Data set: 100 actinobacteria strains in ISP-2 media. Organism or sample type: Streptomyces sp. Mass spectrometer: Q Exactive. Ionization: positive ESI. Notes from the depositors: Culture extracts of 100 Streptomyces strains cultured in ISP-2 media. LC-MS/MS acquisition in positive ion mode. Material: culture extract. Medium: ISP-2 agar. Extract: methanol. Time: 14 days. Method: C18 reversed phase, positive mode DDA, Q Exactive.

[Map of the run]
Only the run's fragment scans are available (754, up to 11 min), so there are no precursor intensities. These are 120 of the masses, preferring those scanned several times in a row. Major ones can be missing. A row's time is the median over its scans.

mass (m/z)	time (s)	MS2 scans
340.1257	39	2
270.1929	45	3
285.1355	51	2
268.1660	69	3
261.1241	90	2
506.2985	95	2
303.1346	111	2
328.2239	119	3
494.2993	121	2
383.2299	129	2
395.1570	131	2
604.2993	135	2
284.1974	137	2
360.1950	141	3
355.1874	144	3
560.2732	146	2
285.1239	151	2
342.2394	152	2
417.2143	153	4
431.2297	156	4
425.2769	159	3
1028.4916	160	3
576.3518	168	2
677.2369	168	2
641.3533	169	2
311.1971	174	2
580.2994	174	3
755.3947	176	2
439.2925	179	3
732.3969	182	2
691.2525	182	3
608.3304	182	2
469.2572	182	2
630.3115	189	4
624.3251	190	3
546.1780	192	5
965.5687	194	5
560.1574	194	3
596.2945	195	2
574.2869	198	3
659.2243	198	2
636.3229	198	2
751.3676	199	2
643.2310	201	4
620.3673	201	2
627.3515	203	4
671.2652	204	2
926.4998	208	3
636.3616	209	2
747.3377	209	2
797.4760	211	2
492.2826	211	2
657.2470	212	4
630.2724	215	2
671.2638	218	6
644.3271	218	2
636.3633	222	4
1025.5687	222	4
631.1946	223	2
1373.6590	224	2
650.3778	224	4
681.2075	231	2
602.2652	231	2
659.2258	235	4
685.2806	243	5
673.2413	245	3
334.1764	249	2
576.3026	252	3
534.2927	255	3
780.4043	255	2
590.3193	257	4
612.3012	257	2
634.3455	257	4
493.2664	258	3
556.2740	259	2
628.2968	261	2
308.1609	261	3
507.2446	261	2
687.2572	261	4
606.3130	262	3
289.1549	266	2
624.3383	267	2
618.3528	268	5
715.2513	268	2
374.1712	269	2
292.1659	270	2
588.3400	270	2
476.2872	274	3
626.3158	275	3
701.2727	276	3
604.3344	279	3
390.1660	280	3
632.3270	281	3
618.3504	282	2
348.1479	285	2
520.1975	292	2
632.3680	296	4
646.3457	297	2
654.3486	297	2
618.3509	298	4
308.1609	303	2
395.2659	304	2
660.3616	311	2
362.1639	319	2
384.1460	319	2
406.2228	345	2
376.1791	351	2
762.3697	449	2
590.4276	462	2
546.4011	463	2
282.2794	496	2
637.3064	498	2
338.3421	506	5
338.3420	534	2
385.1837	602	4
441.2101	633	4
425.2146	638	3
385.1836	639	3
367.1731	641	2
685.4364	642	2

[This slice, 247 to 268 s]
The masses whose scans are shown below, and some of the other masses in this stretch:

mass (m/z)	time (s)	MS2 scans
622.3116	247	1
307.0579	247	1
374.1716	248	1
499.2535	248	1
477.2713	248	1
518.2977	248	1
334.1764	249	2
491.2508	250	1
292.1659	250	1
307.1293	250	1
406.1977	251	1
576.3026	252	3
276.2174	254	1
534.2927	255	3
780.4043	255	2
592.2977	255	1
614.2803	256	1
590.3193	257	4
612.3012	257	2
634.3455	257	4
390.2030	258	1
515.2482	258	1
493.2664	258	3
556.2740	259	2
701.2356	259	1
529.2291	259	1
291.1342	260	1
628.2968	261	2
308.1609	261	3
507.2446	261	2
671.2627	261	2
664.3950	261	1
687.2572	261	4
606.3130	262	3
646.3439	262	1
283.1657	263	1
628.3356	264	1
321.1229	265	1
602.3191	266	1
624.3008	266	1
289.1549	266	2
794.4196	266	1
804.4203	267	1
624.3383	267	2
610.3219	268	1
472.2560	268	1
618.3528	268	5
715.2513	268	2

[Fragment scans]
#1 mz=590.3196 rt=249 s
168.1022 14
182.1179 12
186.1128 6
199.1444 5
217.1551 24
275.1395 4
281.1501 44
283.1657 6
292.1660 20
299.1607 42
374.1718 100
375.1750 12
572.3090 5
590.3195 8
Likely formula C29H43N5O8 ([M+H]+, ion C29H44N5O8+). (p = 0.85).
Assigned peaks: 590.3195 precursor; 572.3090 C29H42N5O7+ (loss of H2O); 374.1718 C19H24N3O5+; 299.1607 C14H23N2O5+; 292.1660 C15H22N3O3+; 283.1657 C14H23N2O4+; 281.1501 C14H21N2O4+; 275.1395 C15H19N2O3+; 217.1551 C10H21N2O3+; 199.1444 C10H19N2O2+; 186.1128 C9H16NO3+; 182.1179 C10H16NO2+; 168.1022 C9H14NO2+

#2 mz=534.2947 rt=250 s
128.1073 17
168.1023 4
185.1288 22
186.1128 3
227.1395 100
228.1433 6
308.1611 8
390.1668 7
Likely formula C26H39N5O7 ([M+H]+, ion C26H40N5O7+). (p = 0.85).
Chance of each structure for C26H39N5O7 [M+H]+: CC(=O)NCCCCCNC(=O)CCC(=O)N(O)CCCCCNC(=O)C1COC(c2ccccc2O)=N1 (in silico): 0.16; not listed: 0.84
Assigned peaks: 390.1668 C19H24N3O6+; 308.1611 C15H22N3O4+; 227.1395 C11H19N2O3+; 185.1288 C9H17N2O2+; 128.1073 C7H14NO+

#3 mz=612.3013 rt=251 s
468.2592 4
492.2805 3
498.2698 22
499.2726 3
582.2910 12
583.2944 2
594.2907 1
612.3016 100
Appears at about the same time as scan 1, and the two masses fit one molecule, C29H43N5O8, as [M+H]+ there and [M+Na]+ here. That would make the ion C29H43N5NaO8+.
Assigned peaks: 612.3016 precursor; 594.2907 C29H41N5NaO7+ (loss of H2O); 582.2910 C28H41N5NaO7+ (loss of CH2O)

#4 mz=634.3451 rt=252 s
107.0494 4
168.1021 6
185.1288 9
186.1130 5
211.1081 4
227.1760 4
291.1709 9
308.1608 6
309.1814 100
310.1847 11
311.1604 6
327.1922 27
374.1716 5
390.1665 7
Likely formula C31H47N5O9 ([M+H]+, ion C31H48N5O9+). (p = 0.82). Class: Carboxylic acids and derivatives.
Assigned peaks: 390.1665 C19H24N3O6+; 374.1716 C19H24N3O5+; 327.1922 C16H27N2O5+; 311.1604 C15H23N2O5+; 309.1814 C16H25N2O4+; 308.1608 C15H22N3O4+; 291.1709 C16H23N2O3+; 211.1081 C10H15N2O3+; 186.1130 C9H16NO3+; 185.1288 C9H17N2O2+; 168.1021 C9H14NO2+

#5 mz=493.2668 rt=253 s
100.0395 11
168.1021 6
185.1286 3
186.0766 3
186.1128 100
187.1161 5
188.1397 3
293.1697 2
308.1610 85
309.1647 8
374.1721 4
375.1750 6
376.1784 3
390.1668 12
Tentative composition C24H37N4O7+. (p = 0.51).
Assigned peaks: 390.1668 C19H24N3O6+; 374.1721 C19H24N3O5+; 308.1610 C15H22N3O4+; 186.1128 C9H16NO3+; 168.1021 C9H14NO2+; 100.0395 C4H6NO2+

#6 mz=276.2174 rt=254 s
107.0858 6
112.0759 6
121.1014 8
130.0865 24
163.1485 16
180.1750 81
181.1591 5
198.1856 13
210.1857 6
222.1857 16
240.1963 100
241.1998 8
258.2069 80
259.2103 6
A weak lead: Cer 14:0;O3, C14H29NO4, [M+H]+. (p = 0.50).
Assigned peaks: 258.2069 C14H28NO3+ (loss of H2O); 240.1963 C14H26NO2+ (loss of 2 H2O); 222.1857 C14H24NO+ (loss of 3 H2O); 210.1857 C13H24NO+; 198.1856 C12H24NO+ (loss of C2H6O3); 181.1591 C12H21O+; 180.1750 C12H22N+; 163.1485 C12H19+; 130.0865 C6H12NO2+; 121.1014 C9H13+; 112.0759 C6H10NO+; 107.0858 C8H11+

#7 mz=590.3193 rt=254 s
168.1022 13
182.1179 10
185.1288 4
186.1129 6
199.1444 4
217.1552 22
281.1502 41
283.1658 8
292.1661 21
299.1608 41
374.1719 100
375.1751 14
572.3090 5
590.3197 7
Likely formula C29H43N5O8 ([M+H]+, ion C29H44N5O8+). (p = 0.85).
Assigned peaks: 590.3197 precursor; 572.3090 C29H42N5O7+ (loss of H2O); 374.1719 C19H24N3O5+; 299.1608 C14H23N2O5+; 292.1661 C15H22N3O3+; 283.1658 C14H23N2O4+; 281.1502 C14H21N2O4+; 217.1552 C10H21N2O3+; 199.1444 C10H19N2O2+; 186.1129 C9H16NO3+; 185.1288 C9H17N2O2+; 182.1179 C10H16NO2+; 168.1022 C9H14NO2+

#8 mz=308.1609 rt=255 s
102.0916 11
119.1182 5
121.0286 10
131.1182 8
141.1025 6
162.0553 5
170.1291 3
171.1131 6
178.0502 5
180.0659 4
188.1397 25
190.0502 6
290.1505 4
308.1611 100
Tentative composition C15H22N3O4+. (p = 0.82).
Assigned peaks: 308.1611 precursor; 290.1505 C15H20N3O3+ (loss of H2O); 190.0502 C10H8NO3+; 188.1397 C8H18N3O2+; 180.0659 C9H10NO3+; 178.0502 C9H8NO3+; 171.1131 C8H15N2O2+; 170.1291 C8H16N3O+; 162.0553 C9H8NO2+; 141.1025 C7H13N2O+; 131.1182 C6H15N2O+; 121.0286 C7H5O2+; 119.1182 C5H15N2O+; 102.0916 C5H12NO+

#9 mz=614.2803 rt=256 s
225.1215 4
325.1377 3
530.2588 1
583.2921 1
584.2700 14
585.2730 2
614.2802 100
Tentative composition C28H41N5NaO9+. (p = 0.68).
Assigned peaks: 614.2802 precursor; 584.2700 C27H39N5NaO8+ (loss of CH2O); 225.1215 C9H18N2NaO3+

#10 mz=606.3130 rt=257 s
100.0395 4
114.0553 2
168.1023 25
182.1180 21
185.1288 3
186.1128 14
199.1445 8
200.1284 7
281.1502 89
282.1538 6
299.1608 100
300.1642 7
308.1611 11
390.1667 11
Likely formula C29H43N5O9 ([M+H]+, ion C29H44N5O9+). (p = 0.85). Class: Carboxylic acids and derivatives.
Assigned peaks: 390.1667 C19H24N3O6+; 308.1611 C15H22N3O4+; 299.1608 C14H23N2O5+; 281.1502 C14H21N2O4+; 200.1284 C10H18NO3+; 199.1445 C10H19N2O2+; 186.1128 C9H16NO3+; 182.1180 C10H16NO2+; 168.1023 C9H14NO2+; 100.0395 C4H6NO2+

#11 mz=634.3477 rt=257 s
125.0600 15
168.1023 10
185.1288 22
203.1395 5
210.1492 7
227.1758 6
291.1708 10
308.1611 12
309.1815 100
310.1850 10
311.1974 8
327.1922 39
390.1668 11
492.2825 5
Likely formula C31H47N5O9 ([M+H]+, ion C31H48N5O9+). (p = 0.82). Class: Carboxylic acids and derivatives.
Assigned peaks: 492.2825 C24H38N5O6+; 390.1668 C19H24N3O6+; 327.1922 C16H27N2O5+; 311.1974 C16H27N2O4+; 309.1815 C16H25N2O4+; 308.1611 C15H22N3O4+; 291.1708 C16H23N2O3+; 227.1758 C12H23N2O2+; 210.1492 C12H20NO2+; 203.1395 C9H19N2O3+; 185.1288 C9H17N2O2+; 168.1023 C9H14NO2+; 125.0600 C7H9O2+

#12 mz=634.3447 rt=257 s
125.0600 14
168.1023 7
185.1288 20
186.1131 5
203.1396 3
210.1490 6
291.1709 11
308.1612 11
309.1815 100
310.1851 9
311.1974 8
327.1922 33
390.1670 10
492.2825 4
Likely formula C31H47N5O9 ([M+H]+, ion C31H48N5O9+). (p = 0.82). Class: Carboxylic acids and derivatives.
Assigned peaks: 390.1670 C19H24N3O6+; 327.1922 C16H27N2O5+; 311.1974 C16H27N2O4+; 309.1815 C16H25N2O4+; 308.1612 C15H22N3O4+; 291.1709 C16H23N2O3+; 210.1490 C12H20NO2+; 186.1131 C9H16NO3+; 185.1288 C9H17N2O2+; 168.1023 C9H14NO2+; 125.0600 C7H9O2+

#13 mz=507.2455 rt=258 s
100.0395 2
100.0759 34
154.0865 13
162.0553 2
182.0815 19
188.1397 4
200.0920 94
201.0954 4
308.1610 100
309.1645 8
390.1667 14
Fragments with one fitting formula: 154.0865 C8H12NO2+, 100.0759 C5H10NO+. Ranked ion formulas (unconfirmed): C24H35N4O8+, score 0.12.

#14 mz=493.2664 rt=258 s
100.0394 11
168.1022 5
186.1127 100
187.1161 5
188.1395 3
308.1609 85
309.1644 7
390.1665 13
Tentative composition C24H37N4O7+. (p = 0.51).
Assigned peaks: 390.1665 C19H24N3O6+; 308.1609 C15H22N3O4+; 186.1127 C9H16NO3+; 168.1022 C9H14NO2+; 100.0394 C4H6NO2+

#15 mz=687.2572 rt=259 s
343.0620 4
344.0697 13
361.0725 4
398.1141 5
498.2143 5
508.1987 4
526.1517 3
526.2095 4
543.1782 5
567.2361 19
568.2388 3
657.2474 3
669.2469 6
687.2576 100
Neutral losses: H2O to 669.2469, CH2O to 657.2474.

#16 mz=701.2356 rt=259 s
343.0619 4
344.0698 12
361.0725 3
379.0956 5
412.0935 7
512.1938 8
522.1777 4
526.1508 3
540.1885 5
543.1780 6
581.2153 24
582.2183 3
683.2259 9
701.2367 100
Neutral losses: H2O to 683.2259. Ranked ion formulas (unconfirmed): C25H41N4O19+, score 0.24; C37H37N2O12+, score 0.10.

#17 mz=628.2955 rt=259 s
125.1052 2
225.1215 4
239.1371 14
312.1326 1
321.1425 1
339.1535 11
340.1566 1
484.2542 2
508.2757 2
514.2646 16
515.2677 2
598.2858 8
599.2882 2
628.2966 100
Comes out with scan 10, and together they fit one molecule, C29H43N5O9, as [M+H]+ there and [M+Na]+ here. The ion is then C29H43N5NaO9+.
Assigned peaks: 628.2966 precursor; 598.2858 C28H41N5NaO8+ (loss of CH2O); 321.1425 C14H22N2NaO5+; 239.1371 C10H20N2NaO3+; 225.1215 C9H18N2NaO3+; 125.1052 C5H14N2Na+

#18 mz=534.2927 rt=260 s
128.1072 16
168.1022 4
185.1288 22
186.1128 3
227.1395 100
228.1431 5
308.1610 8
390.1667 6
Likely formula C26H39N5O7 ([M+H]+, ion C26H40N5O7+). (p = 0.85).
Chance of each structure for C26H39N5O7 [M+H]+: CC(=O)NCCCCCNC(=O)CCC(=O)N(O)CCCCCNC(=O)C1COC(c2ccccc2O)=N1 (in silico): 0.16; not listed: 0.84
Assigned peaks: 390.1667 C19H24N3O6+; 308.1610 C15H22N3O4+; 227.1395 C11H19N2O3+; 185.1288 C9H17N2O2+; 128.1072 C7H14NO+

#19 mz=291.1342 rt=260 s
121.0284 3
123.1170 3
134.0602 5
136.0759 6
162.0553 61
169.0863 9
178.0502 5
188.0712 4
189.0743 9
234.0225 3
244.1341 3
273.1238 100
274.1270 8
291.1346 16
Likely formula C15H18N2O4 ([M+H]+, ion C15H19N2O4+). (p = 0.91).
Assigned peaks: 291.1346 precursor; 273.1238 C15H17N2O3+ (loss of H2O); 178.0502 C9H8NO3+; 169.0863 C9H13O3+; 162.0553 C9H8NO2+; 136.0759 C8H10NO+; 134.0602 C8H8NO+

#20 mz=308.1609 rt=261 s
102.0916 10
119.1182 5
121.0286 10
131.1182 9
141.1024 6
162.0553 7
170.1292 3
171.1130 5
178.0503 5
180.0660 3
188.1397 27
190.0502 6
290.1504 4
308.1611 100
Comes out with scan 19, and together they fit one molecule, C15H18N2O4, as [M+H]+ there and [M+NH4]+ here. The ion is then C15H22N3O4+.
Assigned peaks: 308.1611 precursor; 290.1504 C15H20N3O3+ (loss of H2O); 190.0502 C10H8NO3+; 188.1397 C8H18N3O2+; 180.0660 C9H10NO3+; 178.0503 C9H8NO3+; 171.1130 C8H15N2O2+; 170.1292 C8H16N3O+; 162.0553 C9H8NO2+; 141.1024 C7H13N2O+; 131.1182 C6H15N2O+; 121.0286 C7H5O2+; 119.1182 C5H15N2O+; 102.0916 C5H12NO+

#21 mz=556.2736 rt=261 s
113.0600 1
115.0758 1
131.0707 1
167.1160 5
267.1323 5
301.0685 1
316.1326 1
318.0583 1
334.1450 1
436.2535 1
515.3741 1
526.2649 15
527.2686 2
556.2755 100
Comes out with scan 2, and the two masses fit one molecule, C26H39N5O7, as [M+H]+ there and [M+Na]+ here. So this ion is probably C26H39N5NaO7+.
Assigned peaks: 556.2755 precursor; 526.2649 C25H37N5NaO6+ (loss of CH2O); 267.1323 C11H20N2NaO4+; 167.1160 C7H16N2NaO+; 131.0707 C6H11O3+; 115.0758 C6H11O2+

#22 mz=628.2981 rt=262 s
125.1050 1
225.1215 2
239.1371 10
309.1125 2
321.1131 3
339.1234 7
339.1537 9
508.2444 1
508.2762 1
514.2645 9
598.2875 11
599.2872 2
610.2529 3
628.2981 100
Elutes with scan 10, and together they fit one molecule, C29H43N5O9, as [M+H]+ there and [M+Na]+ here. That would make the ion C29H43N5NaO9+.
Assigned peaks: 628.2981 precursor; 598.2875 C28H41N5NaO8+ (loss of CH2O); 239.1371 C10H20N2NaO3+; 225.1215 C9H18N2NaO3+; 125.1050 C5H14N2Na+

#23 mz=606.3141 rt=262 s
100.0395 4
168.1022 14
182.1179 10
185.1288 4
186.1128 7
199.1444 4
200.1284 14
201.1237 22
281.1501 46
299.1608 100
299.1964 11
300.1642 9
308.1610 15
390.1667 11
Likely formula C29H43N5O9 ([M+H]+, ion C29H44N5O9+). (p = 0.85). Class: Carboxylic acids and derivatives.
Assigned peaks: 390.1667 C19H24N3O6+; 308.1610 C15H22N3O4+; 299.1964 C15H27N2O4+; 299.1608 C14H23N2O5+; 281.1501 C14H21N2O4+; 201.1237 C9H17N2O3+; 200.1284 C10H18NO3+; 199.1444 C10H19N2O2+; 186.1128 C9H16NO3+; 185.1288 C9H17N2O2+; 182.1179 C10H16NO2+; 168.1022 C9H14NO2+; 100.0395 C4H6NO2+

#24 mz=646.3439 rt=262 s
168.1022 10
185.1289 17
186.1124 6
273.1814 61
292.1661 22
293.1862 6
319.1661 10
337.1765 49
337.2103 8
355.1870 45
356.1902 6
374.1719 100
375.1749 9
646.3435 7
Not annotated.

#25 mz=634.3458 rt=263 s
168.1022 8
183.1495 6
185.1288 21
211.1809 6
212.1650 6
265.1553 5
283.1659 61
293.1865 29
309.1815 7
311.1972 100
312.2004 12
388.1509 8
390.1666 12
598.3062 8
Likely formula C31H47N5O9 ([M+H]+, ion C31H48N5O9+). A better scan would help confirm this. (p = 0.73).
Assigned peaks: 390.1666 C19H24N3O6+; 388.1509 C19H22N3O6+; 311.1972 C16H27N2O4+; 309.1815 C16H25N2O4+; 293.1865 C16H25N2O3+; 283.1659 C14H23N2O4+; 265.1553 C14H21N2O3+; 212.1650 C12H22NO2+; 211.1809 C12H23N2O+; 185.1288 C9H17N2O2+; 183.1495 C10H19N2O+; 168.1022 C9H14NO2+

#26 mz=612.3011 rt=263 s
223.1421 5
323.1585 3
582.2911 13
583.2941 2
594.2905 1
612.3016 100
This mass peaks at the same time as that of scan 1, and the two masses fit one molecule, C29H43N5O8, as [M+H]+ there and [M+Na]+ here. That would make the ion C29H43N5NaO8+.
Assigned peaks: 612.3016 precursor; 594.2905 C29H41N5NaO7+ (loss of H2O); 582.2911 C28H41N5NaO7+ (loss of CH2O); 223.1421 C10H20N2NaO2+

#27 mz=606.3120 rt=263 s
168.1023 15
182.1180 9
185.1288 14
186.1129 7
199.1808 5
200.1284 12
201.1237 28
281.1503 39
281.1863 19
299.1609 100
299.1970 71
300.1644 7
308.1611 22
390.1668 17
Likely formula C29H43N5O9 ([M+H]+, ion C29H44N5O9+). (p = 0.83). Class: Carboxylic acids and derivatives.
Assigned peaks: 390.1668 C19H24N3O6+; 308.1611 C15H22N3O4+; 299.1970 C15H27N2O4+; 299.1609 C14H23N2O5+; 281.1863 C15H25N2O3+; 281.1503 C14H21N2O4+; 201.1237 C9H17N2O3+; 200.1284 C10H18NO3+; 199.1808 C11H23N2O+; 186.1129 C9H16NO3+; 185.1288 C9H17N2O2+; 182.1180 C10H16NO2+; 168.1023 C9H14NO2+

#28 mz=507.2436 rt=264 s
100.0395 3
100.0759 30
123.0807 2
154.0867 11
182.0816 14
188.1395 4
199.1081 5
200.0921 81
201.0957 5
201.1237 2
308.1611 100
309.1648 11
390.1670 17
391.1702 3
Fragments with one fitting formula: 154.0867 C8H12NO2+, 100.0759 C5H10NO+.

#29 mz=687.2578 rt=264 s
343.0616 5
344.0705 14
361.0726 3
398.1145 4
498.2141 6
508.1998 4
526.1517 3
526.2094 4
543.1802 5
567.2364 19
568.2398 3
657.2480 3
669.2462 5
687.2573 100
Neutral losses: H2O to 669.2462, CH2O to 657.2480.

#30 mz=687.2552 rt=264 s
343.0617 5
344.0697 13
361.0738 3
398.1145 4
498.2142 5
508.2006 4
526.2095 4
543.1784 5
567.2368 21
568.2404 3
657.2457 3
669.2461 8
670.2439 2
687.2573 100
Neutral losses: H2O to 669.2461, CH2O to 657.2457. Ranked ion formulas (unconfirmed): C34H40FN2O12+, score 0.69; C37H39N2O11+, score 0.20. The first would be C34H39FN2O12 as [M+H]+. Under C34H40FN2O12+: assigned product ions: 669.2461 C34H38FN2O11+, 657.2457 C33H38FN2O11+.

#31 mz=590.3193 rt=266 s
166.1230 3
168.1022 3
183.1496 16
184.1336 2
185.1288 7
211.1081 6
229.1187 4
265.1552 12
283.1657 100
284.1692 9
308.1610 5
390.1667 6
Likely formula C29H43N5O8 ([M+H]+, ion C29H44N5O8+). A better scan would help confirm this. (p = 0.74).
Assigned peaks: 390.1667 C19H24N3O6+; 308.1610 C15H22N3O4+; 283.1657 C14H23N2O4+; 265.1552 C14H21N2O3+; 211.1081 C10H15N2O3+; 185.1288 C9H17N2O2+; 183.1496 C10H19N2O+

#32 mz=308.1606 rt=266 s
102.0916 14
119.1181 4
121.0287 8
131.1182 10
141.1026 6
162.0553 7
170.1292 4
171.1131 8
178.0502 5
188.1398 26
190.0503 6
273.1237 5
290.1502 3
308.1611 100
Comes out with scan 19, and together they fit one molecule, C15H18N2O4, as [M+H]+ there and [M+NH4]+ here. The ion is then C15H22N3O4+.
Assigned peaks: 308.1611 precursor; 290.1502 C15H20N3O3+ (loss of H2O); 273.1237 C15H17N2O3+ (loss of H2O + NH3); 190.0503 C10H8NO3+; 188.1398 C8H18N3O2+; 178.0502 C9H8NO3+; 171.1131 C8H15N2O2+; 170.1292 C8H16N3O+; 162.0553 C9H8NO2+; 141.1026 C7H13N2O+; 131.1182 C6H15N2O+; 121.0287 C7H5O2+; 119.1181 C5H15N2O+; 102.0916 C5H12NO+

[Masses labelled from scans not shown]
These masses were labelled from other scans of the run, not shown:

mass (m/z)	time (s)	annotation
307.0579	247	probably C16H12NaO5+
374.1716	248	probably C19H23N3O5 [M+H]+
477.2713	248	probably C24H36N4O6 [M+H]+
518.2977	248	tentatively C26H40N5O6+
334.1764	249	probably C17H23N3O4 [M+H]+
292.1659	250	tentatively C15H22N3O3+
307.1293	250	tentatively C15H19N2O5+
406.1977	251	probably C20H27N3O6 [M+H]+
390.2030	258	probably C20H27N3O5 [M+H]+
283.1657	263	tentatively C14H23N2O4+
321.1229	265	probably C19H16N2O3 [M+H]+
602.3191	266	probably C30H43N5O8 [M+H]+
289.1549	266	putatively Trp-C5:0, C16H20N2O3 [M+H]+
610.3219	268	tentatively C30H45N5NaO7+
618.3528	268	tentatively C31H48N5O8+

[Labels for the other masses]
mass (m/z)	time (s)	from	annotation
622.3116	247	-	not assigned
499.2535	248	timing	probably [M+Na]+ of the molecule that gives 477.2713 (C24H36N4O6)
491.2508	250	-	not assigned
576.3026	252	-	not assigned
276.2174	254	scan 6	tentatively Cer 14:0;O3, C14H29NO4 [M+H]+
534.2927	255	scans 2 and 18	probably C26H39N5O7 [M+H]+
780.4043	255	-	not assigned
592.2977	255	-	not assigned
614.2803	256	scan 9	tentatively C28H41N5NaO9+
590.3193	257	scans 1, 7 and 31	probably C29H43N5O8 [M+H]+
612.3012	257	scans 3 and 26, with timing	probably [M+Na]+ of the molecule that gives 590.3193 (C29H43N5O8)
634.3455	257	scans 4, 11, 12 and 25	probably C31H47N5O9 [M+H]+
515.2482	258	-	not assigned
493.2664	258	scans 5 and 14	tentatively C24H37N4O7+
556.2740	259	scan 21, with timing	probably [M+Na]+ of the molecule that gives 534.2927 (C26H39N5O7)
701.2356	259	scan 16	not assigned
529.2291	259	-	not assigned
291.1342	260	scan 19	probably C15H18N2O4 [M+H]+
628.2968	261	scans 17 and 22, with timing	probably [M+Na]+ of the molecule that gives 606.3130 (C29H43N5O9)
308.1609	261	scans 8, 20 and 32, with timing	probably [M+NH4]+ of the molecule that gives 291.1342 (C15H18N2O4)
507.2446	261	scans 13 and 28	not assigned
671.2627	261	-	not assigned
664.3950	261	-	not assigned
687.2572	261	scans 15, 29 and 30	not assigned
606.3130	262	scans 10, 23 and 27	probably C29H43N5O9 [M+H]+
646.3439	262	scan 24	not assigned
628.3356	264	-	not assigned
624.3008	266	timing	probably [M+Na]+ of the molecule that gives 602.3191 (C30H43N5O8)
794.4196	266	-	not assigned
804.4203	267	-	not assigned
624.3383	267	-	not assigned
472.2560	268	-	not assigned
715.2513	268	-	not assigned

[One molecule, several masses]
- At 248 s, 2 masses probably come from one molecule, C24H36N4O6: 477.2713 [M+H]+ and 499.2535 [M+Na]+.
- At 255 s, 2 masses probably come from one molecule, C26H39N5O7: 534.2927 [M+H]+ and 556.2740 [M+Na]+.
- At 257 s, 2 masses probably come from one molecule, C29H43N5O8: 590.3193 [M+H]+ and 612.3012 [M+Na]+.
- At 260 s, 2 masses probably come from one molecule, C15H18N2O4: 291.1342 [M+H]+ and 308.1609 [M+NH4]+.
- At 262 s, 2 masses probably come from one molecule, C29H43N5O9: 606.3130 [M+H]+ and 628.2968 [M+Na]+.
- At 266 s, 2 masses probably come from one molecule, C30H43N5O8: 602.3191 [M+H]+ and 624.3008 [M+Na]+.